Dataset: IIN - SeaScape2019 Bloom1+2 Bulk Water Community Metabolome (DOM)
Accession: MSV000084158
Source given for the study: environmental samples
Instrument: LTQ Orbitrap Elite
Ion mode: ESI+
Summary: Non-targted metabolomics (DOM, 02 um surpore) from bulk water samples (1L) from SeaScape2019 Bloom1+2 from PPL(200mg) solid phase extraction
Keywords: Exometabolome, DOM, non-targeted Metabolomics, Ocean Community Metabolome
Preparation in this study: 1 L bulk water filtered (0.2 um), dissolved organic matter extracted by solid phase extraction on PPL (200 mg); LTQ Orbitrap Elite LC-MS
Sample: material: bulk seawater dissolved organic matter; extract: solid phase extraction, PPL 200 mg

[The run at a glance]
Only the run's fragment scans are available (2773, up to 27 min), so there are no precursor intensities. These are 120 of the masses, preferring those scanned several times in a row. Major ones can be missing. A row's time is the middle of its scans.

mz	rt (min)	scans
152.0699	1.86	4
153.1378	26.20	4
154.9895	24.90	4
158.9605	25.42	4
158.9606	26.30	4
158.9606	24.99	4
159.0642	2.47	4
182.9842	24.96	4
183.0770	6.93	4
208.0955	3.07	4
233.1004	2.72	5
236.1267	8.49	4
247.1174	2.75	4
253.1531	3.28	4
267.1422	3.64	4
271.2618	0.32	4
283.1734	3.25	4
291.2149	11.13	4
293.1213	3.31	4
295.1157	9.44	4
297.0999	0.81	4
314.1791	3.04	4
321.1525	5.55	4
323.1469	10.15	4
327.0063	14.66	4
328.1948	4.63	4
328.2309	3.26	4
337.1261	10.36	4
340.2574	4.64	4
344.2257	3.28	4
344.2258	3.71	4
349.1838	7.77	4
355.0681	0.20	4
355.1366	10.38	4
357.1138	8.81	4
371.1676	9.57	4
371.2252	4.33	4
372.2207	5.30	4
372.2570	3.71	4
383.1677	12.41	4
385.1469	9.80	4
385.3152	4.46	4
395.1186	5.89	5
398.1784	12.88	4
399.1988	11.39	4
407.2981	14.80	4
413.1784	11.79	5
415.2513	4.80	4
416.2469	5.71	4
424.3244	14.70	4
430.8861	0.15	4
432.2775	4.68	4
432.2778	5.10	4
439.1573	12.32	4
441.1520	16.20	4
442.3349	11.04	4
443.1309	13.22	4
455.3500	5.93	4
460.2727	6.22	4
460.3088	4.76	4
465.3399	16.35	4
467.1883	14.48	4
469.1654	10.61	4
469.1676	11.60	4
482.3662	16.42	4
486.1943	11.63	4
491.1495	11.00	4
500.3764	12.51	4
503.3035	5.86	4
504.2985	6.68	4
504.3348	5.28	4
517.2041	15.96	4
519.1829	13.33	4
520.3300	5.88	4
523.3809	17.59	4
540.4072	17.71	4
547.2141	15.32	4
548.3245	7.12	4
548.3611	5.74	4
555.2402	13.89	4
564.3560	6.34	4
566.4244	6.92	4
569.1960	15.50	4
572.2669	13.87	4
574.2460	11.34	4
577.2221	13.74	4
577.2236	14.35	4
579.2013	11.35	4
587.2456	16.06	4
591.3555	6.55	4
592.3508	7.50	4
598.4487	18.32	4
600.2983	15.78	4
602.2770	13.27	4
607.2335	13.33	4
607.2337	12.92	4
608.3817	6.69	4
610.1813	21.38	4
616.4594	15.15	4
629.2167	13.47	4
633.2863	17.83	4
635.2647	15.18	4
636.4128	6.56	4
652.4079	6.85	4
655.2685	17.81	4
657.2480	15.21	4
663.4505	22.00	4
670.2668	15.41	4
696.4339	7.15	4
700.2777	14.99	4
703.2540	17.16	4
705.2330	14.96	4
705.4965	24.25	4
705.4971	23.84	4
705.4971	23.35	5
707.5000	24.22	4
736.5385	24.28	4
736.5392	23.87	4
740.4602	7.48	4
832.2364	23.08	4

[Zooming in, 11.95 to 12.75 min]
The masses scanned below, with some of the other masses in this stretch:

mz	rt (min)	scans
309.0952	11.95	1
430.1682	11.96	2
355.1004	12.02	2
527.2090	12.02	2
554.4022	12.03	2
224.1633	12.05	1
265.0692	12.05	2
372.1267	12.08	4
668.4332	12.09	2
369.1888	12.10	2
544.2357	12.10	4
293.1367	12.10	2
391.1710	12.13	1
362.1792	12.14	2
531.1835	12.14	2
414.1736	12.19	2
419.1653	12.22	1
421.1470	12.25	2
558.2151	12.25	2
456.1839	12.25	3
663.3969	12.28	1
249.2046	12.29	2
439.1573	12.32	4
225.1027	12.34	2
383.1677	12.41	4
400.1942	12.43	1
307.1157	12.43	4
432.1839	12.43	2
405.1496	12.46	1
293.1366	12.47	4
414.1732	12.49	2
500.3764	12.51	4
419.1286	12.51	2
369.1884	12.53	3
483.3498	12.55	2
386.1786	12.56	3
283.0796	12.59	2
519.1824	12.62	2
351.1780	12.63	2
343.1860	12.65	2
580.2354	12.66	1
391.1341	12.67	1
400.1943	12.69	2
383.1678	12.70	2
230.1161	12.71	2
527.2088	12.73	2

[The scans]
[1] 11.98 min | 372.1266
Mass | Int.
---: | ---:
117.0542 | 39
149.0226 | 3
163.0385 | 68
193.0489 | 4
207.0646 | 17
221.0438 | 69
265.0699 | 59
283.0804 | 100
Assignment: Likely formula C16H18O9 ([M+NH4]+, ion C16H22NO9+).
Peak formulas, by exact mass: 117.0542 = C5H9O3+; 163.0385 = C9H7O3+; 207.0646 = C11H11O4+; 221.0438 = C11H9O5+; 265.0699 = C13H13O6+; 283.0804 = C13H15O7+ loss of C3H7NO2

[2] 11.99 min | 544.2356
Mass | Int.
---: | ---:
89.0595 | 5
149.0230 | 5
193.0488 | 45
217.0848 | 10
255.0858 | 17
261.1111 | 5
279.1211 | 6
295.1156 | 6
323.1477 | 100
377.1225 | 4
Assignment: Likely formula C25H34O12 ([M+NH4]+, ion C25H38NO12+).
Peak formulas, by exact mass: 89.0595 = C4H9O2+; 149.0230 = C8H5O3+; 193.0488 = C10H9O4+; 217.0848 = C13H13O3+; 255.0858 = C12H15O6+; 261.1111 = C15H17O4+; 279.1211 = C15H19O5+; 295.1156 = C15H19O6+; 323.1477 = C17H23O6+

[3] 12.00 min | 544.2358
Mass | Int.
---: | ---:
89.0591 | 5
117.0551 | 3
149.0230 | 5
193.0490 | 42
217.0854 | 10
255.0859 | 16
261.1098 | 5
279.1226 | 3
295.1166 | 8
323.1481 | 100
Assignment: Likely formula C25H34O12 ([M+NH4]+, ion C25H38NO12+).
Peak formulas, by exact mass: 89.0591 = C4H9O2+; 149.0230 = C8H5O3+; 193.0490 = C10H9O4+; 217.0854 = C13H13O3+; 255.0859 = C12H15O6+; 295.1166 = C15H19O6+; 323.1481 = C17H23O6+

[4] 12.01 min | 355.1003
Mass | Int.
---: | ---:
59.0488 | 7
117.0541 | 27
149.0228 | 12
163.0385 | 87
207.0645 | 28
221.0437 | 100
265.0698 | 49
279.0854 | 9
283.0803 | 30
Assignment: Appears at about the same time as scan 1, and together they fit one molecule, C16H18O9, as [M+NH4]+ there and [M+H]+ here. The ion is then C16H19O9+.
Peak formulas, by exact mass: 59.0488 = C3H7O+; 117.0541 = C5H9O3+; 149.0228 = C8H5O3+; 163.0385 = C9H7O3+; 207.0645 = C11H11O4+; 221.0437 = C11H9O5+; 265.0698 = C13H13O6+ loss of C3H6O3; 279.0854 = C14H15O6+ loss of C2H4O3; 283.0803 = C13H15O7+ loss of C3H4O2

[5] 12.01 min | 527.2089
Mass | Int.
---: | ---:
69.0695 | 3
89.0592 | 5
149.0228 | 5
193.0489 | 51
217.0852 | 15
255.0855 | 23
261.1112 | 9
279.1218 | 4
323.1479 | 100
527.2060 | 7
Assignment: Comes out with scan 2, and the two masses fit one molecule, C25H34O12, as [M+NH4]+ there and [M+H]+ here. The ion is then C25H35O12+.
Peak formulas, by exact mass: 89.0592 = C4H9O2+; 149.0228 = C8H5O3+; 193.0489 = C10H9O4+; 217.0852 = C13H13O3+; 255.0855 = C12H15O6+; 261.1112 = C15H17O4+; 279.1218 = C15H19O5+; 323.1479 = C17H23O6+; 527.2060 = C25H35O12+ precursor

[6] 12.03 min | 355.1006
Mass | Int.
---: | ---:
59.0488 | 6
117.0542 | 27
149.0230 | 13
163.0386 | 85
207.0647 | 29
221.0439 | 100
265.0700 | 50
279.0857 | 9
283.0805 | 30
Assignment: Appears at about the same time as scan 1, and together they fit one molecule, C16H18O9, as [M+NH4]+ there and [M+H]+ here. So this ion is probably C16H19O9+.
Peak formulas, by exact mass: 59.0488 = C3H7O+; 117.0542 = C5H9O3+; 149.0230 = C8H5O3+; 163.0386 = C9H7O3+; 207.0647 = C11H11O4+; 221.0439 = C11H9O5+; 265.0700 = C13H13O6+ loss of C3H6O3; 279.0857 = C14H15O6+ loss of C2H4O3; 283.0805 = C13H15O7+ loss of C3H4O2

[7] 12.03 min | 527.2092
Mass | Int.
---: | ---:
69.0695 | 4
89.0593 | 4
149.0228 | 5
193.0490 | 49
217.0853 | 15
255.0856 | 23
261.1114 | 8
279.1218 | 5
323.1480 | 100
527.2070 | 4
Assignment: Elutes with scan 2, and the two masses fit one molecule, C25H34O12, as [M+NH4]+ there and [M+H]+ here. That would make the ion C25H35O12+.
Peak formulas, by exact mass: 89.0593 = C4H9O2+; 149.0228 = C8H5O3+; 193.0490 = C10H9O4+; 217.0853 = C13H13O3+; 255.0856 = C12H15O6+; 261.1114 = C15H17O4+; 279.1218 = C15H19O5+; 323.1480 = C17H23O6+; 527.2070 = C25H35O12+ precursor

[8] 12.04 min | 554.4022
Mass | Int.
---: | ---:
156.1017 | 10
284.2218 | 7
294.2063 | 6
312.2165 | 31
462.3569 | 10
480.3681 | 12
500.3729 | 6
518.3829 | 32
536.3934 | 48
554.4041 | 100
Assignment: Likely formula C31H55NO7 ([M+H]+, ion C31H56NO7+).
Peak formulas, by exact mass: 156.1017 = C8H14NO2+; 284.2218 = C16H30NO3+; 294.2063 = C17H28NO3+; 312.2165 = C17H30NO4+; 462.3569 = C28H48NO4+ loss of C3H8O3; 480.3681 = C28H50NO5+ loss of C3H6O2; 500.3729 = C31H50NO4+ loss of 3 H2O; 518.3829 = C31H52NO5+ loss of 2 H2O; 536.3934 = C31H54NO6+ loss of H2O; 554.4041 = C31H56NO7+ precursor

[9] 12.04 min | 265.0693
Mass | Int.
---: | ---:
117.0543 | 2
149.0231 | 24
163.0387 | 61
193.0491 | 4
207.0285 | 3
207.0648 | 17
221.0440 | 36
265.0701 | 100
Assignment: Composition C13H13O6+; not identified further.
Peak formulas, by exact mass: 149.0231 = C8H5O3+; 163.0387 = C9H7O3+; 193.0491 = C10H9O4+ loss of C3H4O2; 207.0285 = C10H7O5+ loss of C3H6O; 207.0648 = C11H11O4+ loss of C2H2O2; 221.0440 = C11H9O5+ loss of C2H4O; 265.0701 = C13H13O6+ precursor

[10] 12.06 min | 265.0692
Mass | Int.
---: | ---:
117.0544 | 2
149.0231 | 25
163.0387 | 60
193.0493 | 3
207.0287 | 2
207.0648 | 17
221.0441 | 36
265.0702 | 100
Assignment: Composition C13H13O6+; not identified further.
Peak formulas, by exact mass: 149.0231 = C8H5O3+; 163.0387 = C9H7O3+; 193.0493 = C10H9O4+ loss of C3H4O2; 207.0648 = C11H11O4+ loss of C2H2O2; 221.0441 = C11H9O5+ loss of C2H4O; 265.0702 = C13H13O6+ precursor

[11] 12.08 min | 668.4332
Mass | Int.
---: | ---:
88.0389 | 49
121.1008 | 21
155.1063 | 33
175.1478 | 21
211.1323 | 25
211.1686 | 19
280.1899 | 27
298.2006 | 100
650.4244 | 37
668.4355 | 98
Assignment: Composition C36H62NO10+; not identified further.
Peak formulas, by exact mass: 88.0389 = C3H6NO2+; 121.1008 = C9H13+; 155.1063 = C9H15O2+; 175.1478 = C13H19+; 211.1323 = C12H19O3+; 211.1686 = C13H23O2+; 280.1899 = C16H26NO3+; 298.2006 = C16H28NO4+; 650.4244 = C36H60NO9+ loss of H2O; 668.4355 = C36H62NO10+ precursor

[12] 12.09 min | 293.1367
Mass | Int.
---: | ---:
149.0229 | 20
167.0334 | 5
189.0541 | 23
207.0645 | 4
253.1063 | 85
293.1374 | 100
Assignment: Tentative composition C16H21O5+.
Peak formulas, by exact mass: 149.0229 = C8H5O3+; 167.0334 = C8H7O4+; 189.0541 = C11H9O3+; 207.0645 = C11H11O4+ loss of C5H10O; 253.1063 = C13H17O5+ loss of C3H4; 293.1374 = C16H21O5+ precursor

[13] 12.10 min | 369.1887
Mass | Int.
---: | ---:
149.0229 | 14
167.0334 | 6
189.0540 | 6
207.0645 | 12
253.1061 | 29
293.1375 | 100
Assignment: Tentative composition C19H29O7+.
Peak formulas, by exact mass: 149.0229 = C8H5O3+; 167.0334 = C8H7O4+; 189.0540 = C11H9O3+; 207.0645 = C11H11O4+; 253.1061 = C13H17O5+; 293.1375 = C16H21O5+ loss of C3H8O2

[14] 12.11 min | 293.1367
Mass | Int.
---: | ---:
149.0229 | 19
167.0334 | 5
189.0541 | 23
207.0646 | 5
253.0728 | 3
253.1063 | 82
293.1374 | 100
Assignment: Tentative composition C16H21O5+.
Peak formulas, by exact mass: 149.0229 = C8H5O3+; 167.0334 = C8H7O4+; 189.0541 = C11H9O3+; 207.0646 = C11H11O4+ loss of C5H10O; 253.1063 = C13H17O5+ loss of C3H4; 293.1374 = C16H21O5+ precursor

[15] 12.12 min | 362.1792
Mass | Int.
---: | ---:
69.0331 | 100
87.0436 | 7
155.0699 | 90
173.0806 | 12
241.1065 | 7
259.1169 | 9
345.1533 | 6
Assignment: Likely formula C16H24O8 ([M+NH4]+, ion C16H28NO8+).
Structure candidates for C16H24O8 [M+NH4]+, most likely first: CC1CC(=O)OC(C)CC(=O)OC(C)CC(=O)OC(C)CC(=O)O1: 48%; CC=CC(=O)OC(C)CC(=O)OC(C)CC(=O)OC(C)CC(=O)O (in silico): 3%; not listed: 49%
Peak formulas, by exact mass: 69.0331 = C4H5O+; 87.0436 = C4H7O2+; 155.0699 = C8H11O3+; 173.0806 = C8H13O4+; 241.1065 = C12H17O5+; 259.1169 = C12H19O6+; 345.1533 = C16H25O8+ loss of NH3

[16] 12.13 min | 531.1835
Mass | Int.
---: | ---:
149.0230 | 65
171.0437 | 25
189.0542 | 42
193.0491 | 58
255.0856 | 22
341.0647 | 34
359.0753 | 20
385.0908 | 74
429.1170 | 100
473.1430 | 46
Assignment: Tentative composition C27H31O11+.
Peak formulas, by exact mass: 149.0230 = C8H5O3+; 171.0437 = C11H7O2+; 189.0542 = C11H9O3+; 193.0491 = C10H9O4+; 255.0856 = C12H15O6+; 341.0647 = C18H13O7+; 359.0753 = C18H15O8+; 385.0908 = C20H17O8+; 429.1170 = C22H21O9+; 473.1430 = C24H25O10+ loss of C3H6O

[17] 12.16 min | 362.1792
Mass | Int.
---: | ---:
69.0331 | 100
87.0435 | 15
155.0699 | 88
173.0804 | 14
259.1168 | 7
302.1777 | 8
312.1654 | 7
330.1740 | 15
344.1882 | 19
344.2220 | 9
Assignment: Likely formula C16H24O8 ([M+NH4]+, ion C16H28NO8+).
Structure candidates for C16H24O8 [M+NH4]+, most likely first: CC1CC(=O)OC(C)CC(=O)OC(C)CC(=O)OC(C)CC(=O)O1: 48%; CC=CC(=O)OC(C)CC(=O)OC(C)CC(=O)OC(C)CC(=O)O (in silico): 3%; not listed: 49%
Peak formulas, by exact mass: 69.0331 = C4H5O+; 87.0435 = C4H7O2+; 155.0699 = C8H11O3+; 173.0804 = C8H13O4+; 259.1168 = C12H19O6+

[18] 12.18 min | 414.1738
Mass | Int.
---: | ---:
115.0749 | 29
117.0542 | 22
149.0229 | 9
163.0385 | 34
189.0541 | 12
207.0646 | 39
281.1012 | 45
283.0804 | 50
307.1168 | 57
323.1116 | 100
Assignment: Likely formula C19H24O9 ([M+NH4]+, ion C19H28NO9+).
Peak formulas, by exact mass: 115.0749 = C6H11O2+; 117.0542 = C5H9O3+; 149.0229 = C8H5O3+; 163.0385 = C9H7O3+; 189.0541 = C11H9O3+; 207.0646 = C11H11O4+; 281.1012 = C14H17O6+; 283.0804 = C13H15O7+; 307.1168 = C16H19O6+; 323.1116 = C16H19O7+ loss of C3H9NO2

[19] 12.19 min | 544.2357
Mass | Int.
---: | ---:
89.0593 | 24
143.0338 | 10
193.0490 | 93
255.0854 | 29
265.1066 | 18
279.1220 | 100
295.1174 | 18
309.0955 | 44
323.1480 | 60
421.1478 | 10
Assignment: Likely formula C25H34O12 ([M+NH4]+, ion C25H38NO12+).
Peak formulas, by exact mass: 89.0593 = C4H9O2+; 143.0338 = C6H7O4+; 193.0490 = C10H9O4+; 255.0854 = C12H15O6+; 265.1066 = C14H17O5+; 279.1220 = C15H19O5+; 295.1174 = C15H19O6+; 309.0955 = C15H17O7+; 323.1480 = C17H23O6+

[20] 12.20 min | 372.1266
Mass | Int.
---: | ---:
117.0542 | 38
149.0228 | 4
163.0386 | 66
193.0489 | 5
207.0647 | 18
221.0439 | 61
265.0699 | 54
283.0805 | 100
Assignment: Likely formula C16H18O9 ([M+NH4]+, ion C16H22NO9+).
Peak formulas, by exact mass: 117.0542 = C5H9O3+; 163.0386 = C9H7O3+; 193.0489 = C10H9O4+; 207.0647 = C11H11O4+; 221.0439 = C11H9O5+; 265.0699 = C13H13O6+; 283.0805 = C13H15O7+ loss of C3H7NO2

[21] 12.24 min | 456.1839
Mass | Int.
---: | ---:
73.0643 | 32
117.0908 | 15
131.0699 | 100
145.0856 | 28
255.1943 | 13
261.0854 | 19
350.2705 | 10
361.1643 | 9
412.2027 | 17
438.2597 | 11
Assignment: Likely formula C21H26O10 ([M+NH4]+, ion C21H30NO10+). Likely class: Carboxylic acids and derivatives. This scan alone may not settle the call.
Peak formulas, by exact mass: 73.0643 = C4H9O+; 117.0908 = C6H13O2+; 131.0699 = C6H11O3+; 145.0856 = C7H13O3+; 255.1943 = C15H27O3+; 361.1643 = C20H25O6+ loss of CH5NO4

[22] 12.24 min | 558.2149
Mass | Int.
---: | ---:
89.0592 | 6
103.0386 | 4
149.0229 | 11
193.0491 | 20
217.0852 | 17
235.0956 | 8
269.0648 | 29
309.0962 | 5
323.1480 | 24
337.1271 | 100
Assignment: Likely formula C25H32O13 ([M+NH4]+, ion C25H36NO13+).
Peak formulas, by exact mass: 89.0592 = C4H9O2+; 103.0386 = C4H7O3+; 149.0229 = C8H5O3+; 193.0491 = C10H9O4+; 217.0852 = C13H13O3+; 235.0956 = C13H15O4+; 269.0648 = C12H13O7+; 309.0962 = C15H17O7+; 323.1480 = C17H23O6+; 337.1271 = C17H21O7+

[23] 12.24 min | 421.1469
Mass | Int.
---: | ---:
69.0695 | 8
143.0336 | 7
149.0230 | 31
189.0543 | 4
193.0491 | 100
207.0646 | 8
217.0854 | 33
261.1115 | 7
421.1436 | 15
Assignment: Tentative composition C21H25O9+.
Peak formulas, by exact mass: 69.0695 = C5H9+; 143.0336 = C6H7O4+; 149.0230 = C8H5O3+; 189.0543 = C11H9O3+; 193.0491 = C10H9O4+; 207.0646 = C11H11O4+; 217.0854 = C13H13O3+; 261.1115 = C15H17O4+; 421.1436 = C21H25O9+ precursor

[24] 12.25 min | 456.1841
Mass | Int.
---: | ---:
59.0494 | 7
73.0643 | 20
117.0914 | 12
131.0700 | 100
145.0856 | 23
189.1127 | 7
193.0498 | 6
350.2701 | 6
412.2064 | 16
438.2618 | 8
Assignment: Likely formula C21H26O10 ([M+NH4]+, ion C21H30NO10+). Likely class: Carboxylic acids and derivatives. This scan alone may not settle the call.
Peak formulas, by exact mass: 59.0494 = C3H7O+; 73.0643 = C4H9O+; 117.0914 = C6H13O2+; 131.0700 = C6H11O3+; 145.0856 = C7H13O3+; 193.0498 = C10H9O4+

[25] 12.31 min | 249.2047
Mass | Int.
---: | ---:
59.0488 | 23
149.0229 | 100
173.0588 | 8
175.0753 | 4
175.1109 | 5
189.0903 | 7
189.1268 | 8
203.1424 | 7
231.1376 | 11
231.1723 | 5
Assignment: Likely formula C13H28O4 ([M+H]+, ion C13H29O4+).

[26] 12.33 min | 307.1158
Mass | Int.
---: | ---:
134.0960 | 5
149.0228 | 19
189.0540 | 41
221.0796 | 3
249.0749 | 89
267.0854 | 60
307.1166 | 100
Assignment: Tentative composition C16H19O6+.
Peak formulas, by exact mass: 149.0228 = C8H5O3+; 189.0540 = C11H9O3+; 249.0749 = C13H13O5+ loss of C3H6O; 267.0854 = C13H15O6+ loss of C3H4; 307.1166 = C16H19O6+ precursor

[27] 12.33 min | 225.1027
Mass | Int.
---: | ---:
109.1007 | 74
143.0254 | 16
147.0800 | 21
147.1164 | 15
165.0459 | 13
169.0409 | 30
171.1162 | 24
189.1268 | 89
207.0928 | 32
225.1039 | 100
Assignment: Likely formula C13H17ClO ([M+H]+, ion C13H18ClO+).
Peak formulas, by exact mass: 109.1007 = C8H13+; 143.0254 = C7H8ClO+ loss of C6H10; 147.0800 = C10H11O+ loss of C3H7Cl; 147.1164 = C11H15+ loss of C2H3ClO; 165.0459 = C10H10Cl+ loss of C3H8O; 169.0409 = C9H10ClO+ loss of C4H8; 171.1162 = C13H15+; 189.1268 = C13H17O+ loss of HCl; 207.0928 = C13H16Cl+ loss of H2O; 225.1039 = C13H18ClO+ precursor

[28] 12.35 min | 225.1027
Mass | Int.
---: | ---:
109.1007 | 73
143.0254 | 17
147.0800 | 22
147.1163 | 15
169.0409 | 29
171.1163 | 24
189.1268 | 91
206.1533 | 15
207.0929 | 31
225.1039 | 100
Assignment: Likely formula C13H17ClO ([M+H]+, ion C13H18ClO+).
Peak formulas, by exact mass: 109.1007 = C8H13+; 143.0254 = C7H8ClO+ loss of C6H10; 147.0800 = C10H11O+ loss of C3H7Cl; 147.1163 = C11H15+ loss of C2H3ClO; 169.0409 = C9H10ClO+ loss of C4H8; 171.1163 = C13H15+; 189.1268 = C13H17O+ loss of HCl; 207.0929 = C13H16Cl+ loss of H2O; 225.1039 = C13H18ClO+ precursor

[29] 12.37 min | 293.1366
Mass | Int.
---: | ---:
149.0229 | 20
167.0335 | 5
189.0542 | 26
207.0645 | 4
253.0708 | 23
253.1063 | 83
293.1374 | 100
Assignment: Tentative composition C16H21O5+.
Peak formulas, by exact mass: 149.0229 = C8H5O3+; 167.0335 = C8H7O4+; 189.0542 = C11H9O3+; 207.0645 = C11H11O4+ loss of C5H10O; 253.1063 = C13H17O5+ loss of C3H4; 293.1374 = C16H21O5+ precursor

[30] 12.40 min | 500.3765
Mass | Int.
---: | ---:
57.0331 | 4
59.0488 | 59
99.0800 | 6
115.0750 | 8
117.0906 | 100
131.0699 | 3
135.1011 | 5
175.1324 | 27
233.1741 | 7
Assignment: Likely PPG (8), CC(O)COC(C)COC(C)COC(C)COC(C)COC(C)COC(C)COC(C)CO (C24H50O9, [M+NH4]+). Likely class: Organooxygen compounds.
Structure candidates for C24H50O9 [M+NH4]+, most likely first: PPG (8), CC(O)COC(C)COC(C)COC(C)COC(C)COC(C)COC(C)COC(C)CO: 71%; CC(O)COC(C)COC(C)COC(C)COCC(C)OCC(C)OCC(C)OCC(C)O: 6%; not listed: 23%
Peak formulas, by exact mass: 57.0331 = C3H5O+; 59.0488 = C3H7O+; 99.0800 = C6H11O+; 115.0750 = C6H11O2+; 117.0906 = C6H13O2+; 135.1011 = C6H15O3+; 175.1324 = C9H19O3+; 233.1741 = C12H25O4+

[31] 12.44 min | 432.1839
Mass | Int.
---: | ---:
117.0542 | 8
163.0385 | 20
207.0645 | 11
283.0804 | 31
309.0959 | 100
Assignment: Likely formula C19H26O10 ([M+NH4]+, ion C19H30NO10+). Some main peaks are unassigned, so the spectrum may be mixed.

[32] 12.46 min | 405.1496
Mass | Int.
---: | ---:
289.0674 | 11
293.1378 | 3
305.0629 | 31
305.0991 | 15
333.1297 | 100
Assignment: Formula candidates: C19H26NaO8+ 0.60. If right, neutral C19H26O8, [M+Na]+. Under C19H26NaO8+: assigned ions: 333.1297 C16H22NaO6+, 305.0991 C14H18NaO6+, 305.0629 C13H14NaO7+, 289.0674 C13H14NaO6+. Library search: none.

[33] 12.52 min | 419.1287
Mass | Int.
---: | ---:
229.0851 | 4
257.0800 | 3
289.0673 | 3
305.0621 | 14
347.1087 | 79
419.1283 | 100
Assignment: Likely formula C19H24O9 ([M+Na]+, ion C19H24NaO9+). Likely class: Benzene and substituted derivatives. Another ion of the same compound would help confirm this.
Peak formulas, by exact mass: 229.0851 = C14H13O3+; 305.0621 = C13H14NaO7+; 347.1087 = C16H20NaO7+ loss of C3H4O2; 419.1283 = C19H24NaO9+ precursor

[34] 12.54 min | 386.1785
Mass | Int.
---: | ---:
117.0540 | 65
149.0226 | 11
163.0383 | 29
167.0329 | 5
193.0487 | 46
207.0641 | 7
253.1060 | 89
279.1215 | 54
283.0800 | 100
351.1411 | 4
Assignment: Likely formula C18H24O8 ([M+NH4]+, ion C18H28NO8+). Likely class: Benzene and substituted derivatives.
Peak formulas, by exact mass: 117.0540 = C5H9O3+; 149.0226 = C8H5O3+; 163.0383 = C9H7O3+; 167.0329 = C8H7O4+; 193.0487 = C10H9O4+; 207.0641 = C11H11O4+; 253.1060 = C13H17O5+; 279.1215 = C15H19O5+; 283.0800 = C13H15O7+

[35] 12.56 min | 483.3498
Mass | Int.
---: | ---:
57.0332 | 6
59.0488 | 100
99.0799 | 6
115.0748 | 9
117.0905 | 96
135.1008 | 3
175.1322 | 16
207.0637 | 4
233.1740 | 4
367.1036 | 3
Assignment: Appears at about the same time as scan 30, and the two masses fit one molecule, C24H50O9, as [M+NH4]+ there and [M+H]+ here. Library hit: PPG (8); C24H50O9; [M+H]+; CC(O)COC(C)COC(C)COC(C)COC(C)COC(C)COC(C)COC(C)CO. Belongs to Organic oxygen compounds / Organooxygen compounds.
Peak formulas, by exact mass: 57.0332 = C3H5O+; 59.0488 = C3H7O+; 99.0799 = C6H11O+; 115.0748 = C6H11O2+; 117.0905 = C6H13O2+; 175.1322 = C9H19O3+; 233.1740 = C12H25O4+

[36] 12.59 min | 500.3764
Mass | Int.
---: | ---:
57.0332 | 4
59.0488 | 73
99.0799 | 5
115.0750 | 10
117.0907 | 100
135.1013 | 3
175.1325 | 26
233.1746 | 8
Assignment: Likely PPG (8), CC(O)COC(C)COC(C)COC(C)COC(C)COC(C)COC(C)COC(C)CO (C24H50O9, [M+NH4]+). Likely class: Organooxygen compounds.
Structure candidates for C24H50O9 [M+NH4]+, most likely first: PPG (8), CC(O)COC(C)COC(C)COC(C)COC(C)COC(C)COC(C)COC(C)CO: 72%; CC(O)COC(C)COC(C)COC(C)COCC(C)OCC(C)OCC(C)OCC(C)O: 6%; not listed: 22%
Peak formulas, by exact mass: 57.0332 = C3H5O+; 59.0488 = C3H7O+; 99.0799 = C6H11O+; 115.0750 = C6H11O2+; 117.0907 = C6H13O2+; 175.1325 = C9H19O3+; 233.1746 = C12H25O4+

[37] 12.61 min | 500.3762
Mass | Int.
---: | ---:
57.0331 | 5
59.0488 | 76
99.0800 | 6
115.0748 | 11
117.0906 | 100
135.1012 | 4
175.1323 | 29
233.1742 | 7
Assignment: Likely PPG (8), CC(O)COC(C)COC(C)COC(C)COC(C)COC(C)COC(C)COC(C)CO (C24H50O9, [M+NH4]+). Likely class: Organooxygen compounds.
Structure candidates for C24H50O9 [M+NH4]+, most likely first: PPG (8), CC(O)COC(C)COC(C)COC(C)COC(C)COC(C)COC(C)COC(C)CO: 72%; CC(O)COC(C)COC(C)COC(C)COCC(C)OCC(C)OCC(C)OCC(C)O: 6%; not listed: 22%
Peak formulas, by exact mass: 57.0331 = C3H5O+; 59.0488 = C3H7O+; 99.0800 = C6H11O+; 115.0748 = C6H11O2+; 117.0906 = C6H13O2+; 135.1012 = C6H15O3+; 175.1323 = C9H19O3+; 233.1742 = C12H25O4+

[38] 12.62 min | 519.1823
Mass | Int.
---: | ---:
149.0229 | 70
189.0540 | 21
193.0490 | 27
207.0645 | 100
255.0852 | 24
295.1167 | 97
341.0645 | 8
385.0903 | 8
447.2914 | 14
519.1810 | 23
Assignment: Formula candidates: C26H31O11+ 0.84. Under C26H31O11+: peaks explained: 385.0903 C20H17O8+, 341.0645 C18H13O7+, 295.1167 C15H19O6+, 255.0852 C12H15O6+, 207.0645 C11H11O4+, 193.0490 C10H9O4+, 189.0540 C11H9O3+, 149.0229 C8H5O3+. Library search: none.

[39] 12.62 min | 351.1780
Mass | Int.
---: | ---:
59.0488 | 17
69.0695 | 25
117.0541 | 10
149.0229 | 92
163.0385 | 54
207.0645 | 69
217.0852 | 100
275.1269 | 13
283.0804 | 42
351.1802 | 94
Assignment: Tentative composition C19H27O6+. Likely class: Benzene and substituted derivatives.
Peak formulas, by exact mass: 59.0488 = C3H7O+; 69.0695 = C5H9+; 117.0541 = C5H9O3+; 149.0229 = C8H5O3+; 163.0385 = C9H7O3+; 207.0645 = C11H11O4+; 217.0852 = C13H13O3+; 275.1269 = C16H19O4+ loss of C3H8O2; 351.1802 = C19H27O6+ precursor

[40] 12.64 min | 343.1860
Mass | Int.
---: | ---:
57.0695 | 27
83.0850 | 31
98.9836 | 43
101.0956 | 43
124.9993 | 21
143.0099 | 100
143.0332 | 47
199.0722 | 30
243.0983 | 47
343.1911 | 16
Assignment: [M+H]+ of C14H31O7P; best candidate, uncertain: bis(2-butoxyethyl) 2-hydroxyethyl phosphate, CCCCOCCOP(=O)(OCCO)OCCOCCCC.
Structure candidates for C14H31O7P [M+H]+, most likely first: bis(2-butoxyethyl) 2-hydroxyethyl phosphate, CCCCOCCOP(=O)(OCCO)OCCOCCCC: 60%; CCCCOCCOCCOP(=O)(O)OCCOCCCC (in silico): 5%; not listed: 35%
Peak formulas, by exact mass: 57.0695 = C4H9+; 83.0850 = C6H11+; 98.9836 = H4O4P+; 101.0956 = C6H13O+; 124.9993 = C2H6O4P+; 143.0099 = C2H8O5P+; 143.0332 = C6H7O4+; 199.0722 = C6H16O5P+; 243.0983 = C8H20O6P+

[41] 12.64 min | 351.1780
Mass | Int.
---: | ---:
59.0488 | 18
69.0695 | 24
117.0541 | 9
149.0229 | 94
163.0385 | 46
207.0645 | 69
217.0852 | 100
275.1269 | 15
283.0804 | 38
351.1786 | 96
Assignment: Tentative composition C19H27O6+. Likely class: Benzene and substituted derivatives.
Peak formulas, by exact mass: 59.0488 = C3H7O+; 69.0695 = C5H9+; 117.0541 = C5H9O3+; 149.0229 = C8H5O3+; 163.0385 = C9H7O3+; 207.0645 = C11H11O4+; 217.0852 = C13H13O3+; 275.1269 = C16H19O4+ loss of C3H8O2; 351.1786 = C19H27O6+ precursor

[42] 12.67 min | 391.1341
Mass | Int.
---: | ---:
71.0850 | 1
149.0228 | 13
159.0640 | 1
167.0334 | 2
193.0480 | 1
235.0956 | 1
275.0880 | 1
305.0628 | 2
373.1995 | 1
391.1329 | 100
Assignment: Likely formula C18H24O8 ([M+Na]+, ion C18H24NaO8+).
Structure candidates for C18H24O8 [M+Na]+, most likely first: O=C1OCCOCCOCCOCCOCCOC(=O)c2cccc1c2: 7%; CC(C)(CO)COC(=O)c1ccc(C(=O)OCC(C)(CO)C(=O)O)cc1 (in silico): 4%; not listed: 89%
Peak formulas, by exact mass: 71.0850 = C5H11+; 149.0228 = C8H5O3+; 159.0640 = C7H11O4+; 167.0334 = C8H7O4+; 193.0480 = C10H9O4+; 235.0956 = C13H15O4+; 275.0880 = C13H16NaO5+; 305.0628 = C13H14NaO7+ loss of C5H10O; 391.1329 = C18H24NaO8+ precursor

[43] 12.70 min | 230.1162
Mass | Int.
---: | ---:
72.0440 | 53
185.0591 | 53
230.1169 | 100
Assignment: Likely formula C14H15NO2 ([M+H]+, ion C14H16NO2+).
Structure candidates for C14H15NO2 [M+H]+, most likely first: Cc1oc(-c2ccccc2)cc1C(=O)N(C)C (in silico): 15%; not listed: 85%
Peak formulas, by exact mass: 72.0440 = C3H6NO+; 185.0591 = C12H9O2+ loss of C2H7N; 230.1169 = C14H16NO2+ precursor

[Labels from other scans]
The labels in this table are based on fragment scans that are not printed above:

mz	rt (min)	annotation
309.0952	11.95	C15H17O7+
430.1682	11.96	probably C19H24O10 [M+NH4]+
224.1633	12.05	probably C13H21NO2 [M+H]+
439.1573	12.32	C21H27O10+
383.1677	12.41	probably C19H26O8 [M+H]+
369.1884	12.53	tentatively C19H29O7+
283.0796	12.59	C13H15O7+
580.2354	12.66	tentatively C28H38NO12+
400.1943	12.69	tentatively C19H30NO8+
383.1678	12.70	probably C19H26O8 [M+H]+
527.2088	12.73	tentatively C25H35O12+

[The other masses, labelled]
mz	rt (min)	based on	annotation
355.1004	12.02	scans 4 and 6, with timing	probably [M+H]+ of the molecule that gives 372.1267 (C16H18O9)
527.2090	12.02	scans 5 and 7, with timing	probably [M+H]+ of the molecule that gives 544.2357 (C25H34O12)
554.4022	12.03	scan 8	probably C31H55NO7 [M+H]+
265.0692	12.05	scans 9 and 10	C13H13O6+
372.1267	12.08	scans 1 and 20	probably C16H18O9 [M+NH4]+
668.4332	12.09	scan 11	C36H62NO10+
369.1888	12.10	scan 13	tentatively C19H29O7+
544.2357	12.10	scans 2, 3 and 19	probably C25H34O12 [M+NH4]+
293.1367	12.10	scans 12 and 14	tentatively C16H21O5+
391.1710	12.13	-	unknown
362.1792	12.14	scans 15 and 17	probably C16H24O8 [M+NH4]+
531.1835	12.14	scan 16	tentatively C27H31O11+
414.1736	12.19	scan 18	probably C19H24O9 [M+NH4]+
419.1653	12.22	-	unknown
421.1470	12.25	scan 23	tentatively C21H25O9+
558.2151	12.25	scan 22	probably C25H32O13 [M+NH4]+
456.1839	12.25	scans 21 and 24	probably C21H26O10 [M+NH4]+
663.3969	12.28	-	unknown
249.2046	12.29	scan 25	probably C13H28O4 [M+H]+
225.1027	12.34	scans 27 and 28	probably C13H17ClO [M+H]+
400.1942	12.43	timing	probably [M+NH4]+ of the molecule that gives 383.1677 (C19H26O8)
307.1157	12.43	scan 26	tentatively C16H19O6+
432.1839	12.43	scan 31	probably C19H26O10 [M+NH4]+ (the spectrum may be mixed)
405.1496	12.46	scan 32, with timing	probably [M+Na]+ of the molecule that gives 383.1677 (C19H26O8)
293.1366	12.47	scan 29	tentatively C16H21O5+
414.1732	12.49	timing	probably [M+NH4]+ of the molecule that gives 419.1286 (C19H24O9)
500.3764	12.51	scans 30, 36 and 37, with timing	probably [M+NH4]+ of the molecule that gives 483.3498 (putatively PPG (8)), usually a lab contaminant
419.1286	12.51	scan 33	probably C19H24O9 [M+Na]+
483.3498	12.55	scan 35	putatively PPG (8), C24H50O9 [M+H]+, usually a lab contaminant
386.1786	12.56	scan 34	probably C18H24O8 [M+NH4]+
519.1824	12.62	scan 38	unknown
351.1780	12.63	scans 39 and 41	tentatively C19H27O6+
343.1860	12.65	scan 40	tentatively bis(2-butoxyethyl) 2-hydroxyethyl phosphate, C14H31O7P [M+H]+, usually a lab contaminant
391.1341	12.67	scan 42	probably C18H24O8 [M+Na]+
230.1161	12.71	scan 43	probably C14H15NO2 [M+H]+

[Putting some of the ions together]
- At 12.08 min, 2 masses probably come from one molecule, C16H18O9: 372.1267 [M+NH4]+ and 355.1004 [M+H]+.
- At 12.10 min, 2 masses probably come from one molecule, C25H34O12: 544.2357 [M+NH4]+ and 527.2090 [M+H]+.
- At 12.41 min, 3 masses probably come from one molecule, C19H26O8: 383.1677 [M+H]+, 405.1496 [M+Na]+ and 400.1942 [M+NH4]+.
- At 12.51 min, 2 masses probably come from one molecule, C19H24O9: 419.1286 [M+Na]+ and 414.1732 [M+NH4]+.
- At 12.55 min, 2 masses probably come from one molecule, putatively PPG (8) (C24H50O9), usually a lab contaminant: 483.3498 [M+H]+ and 500.3764 [M+NH4]+.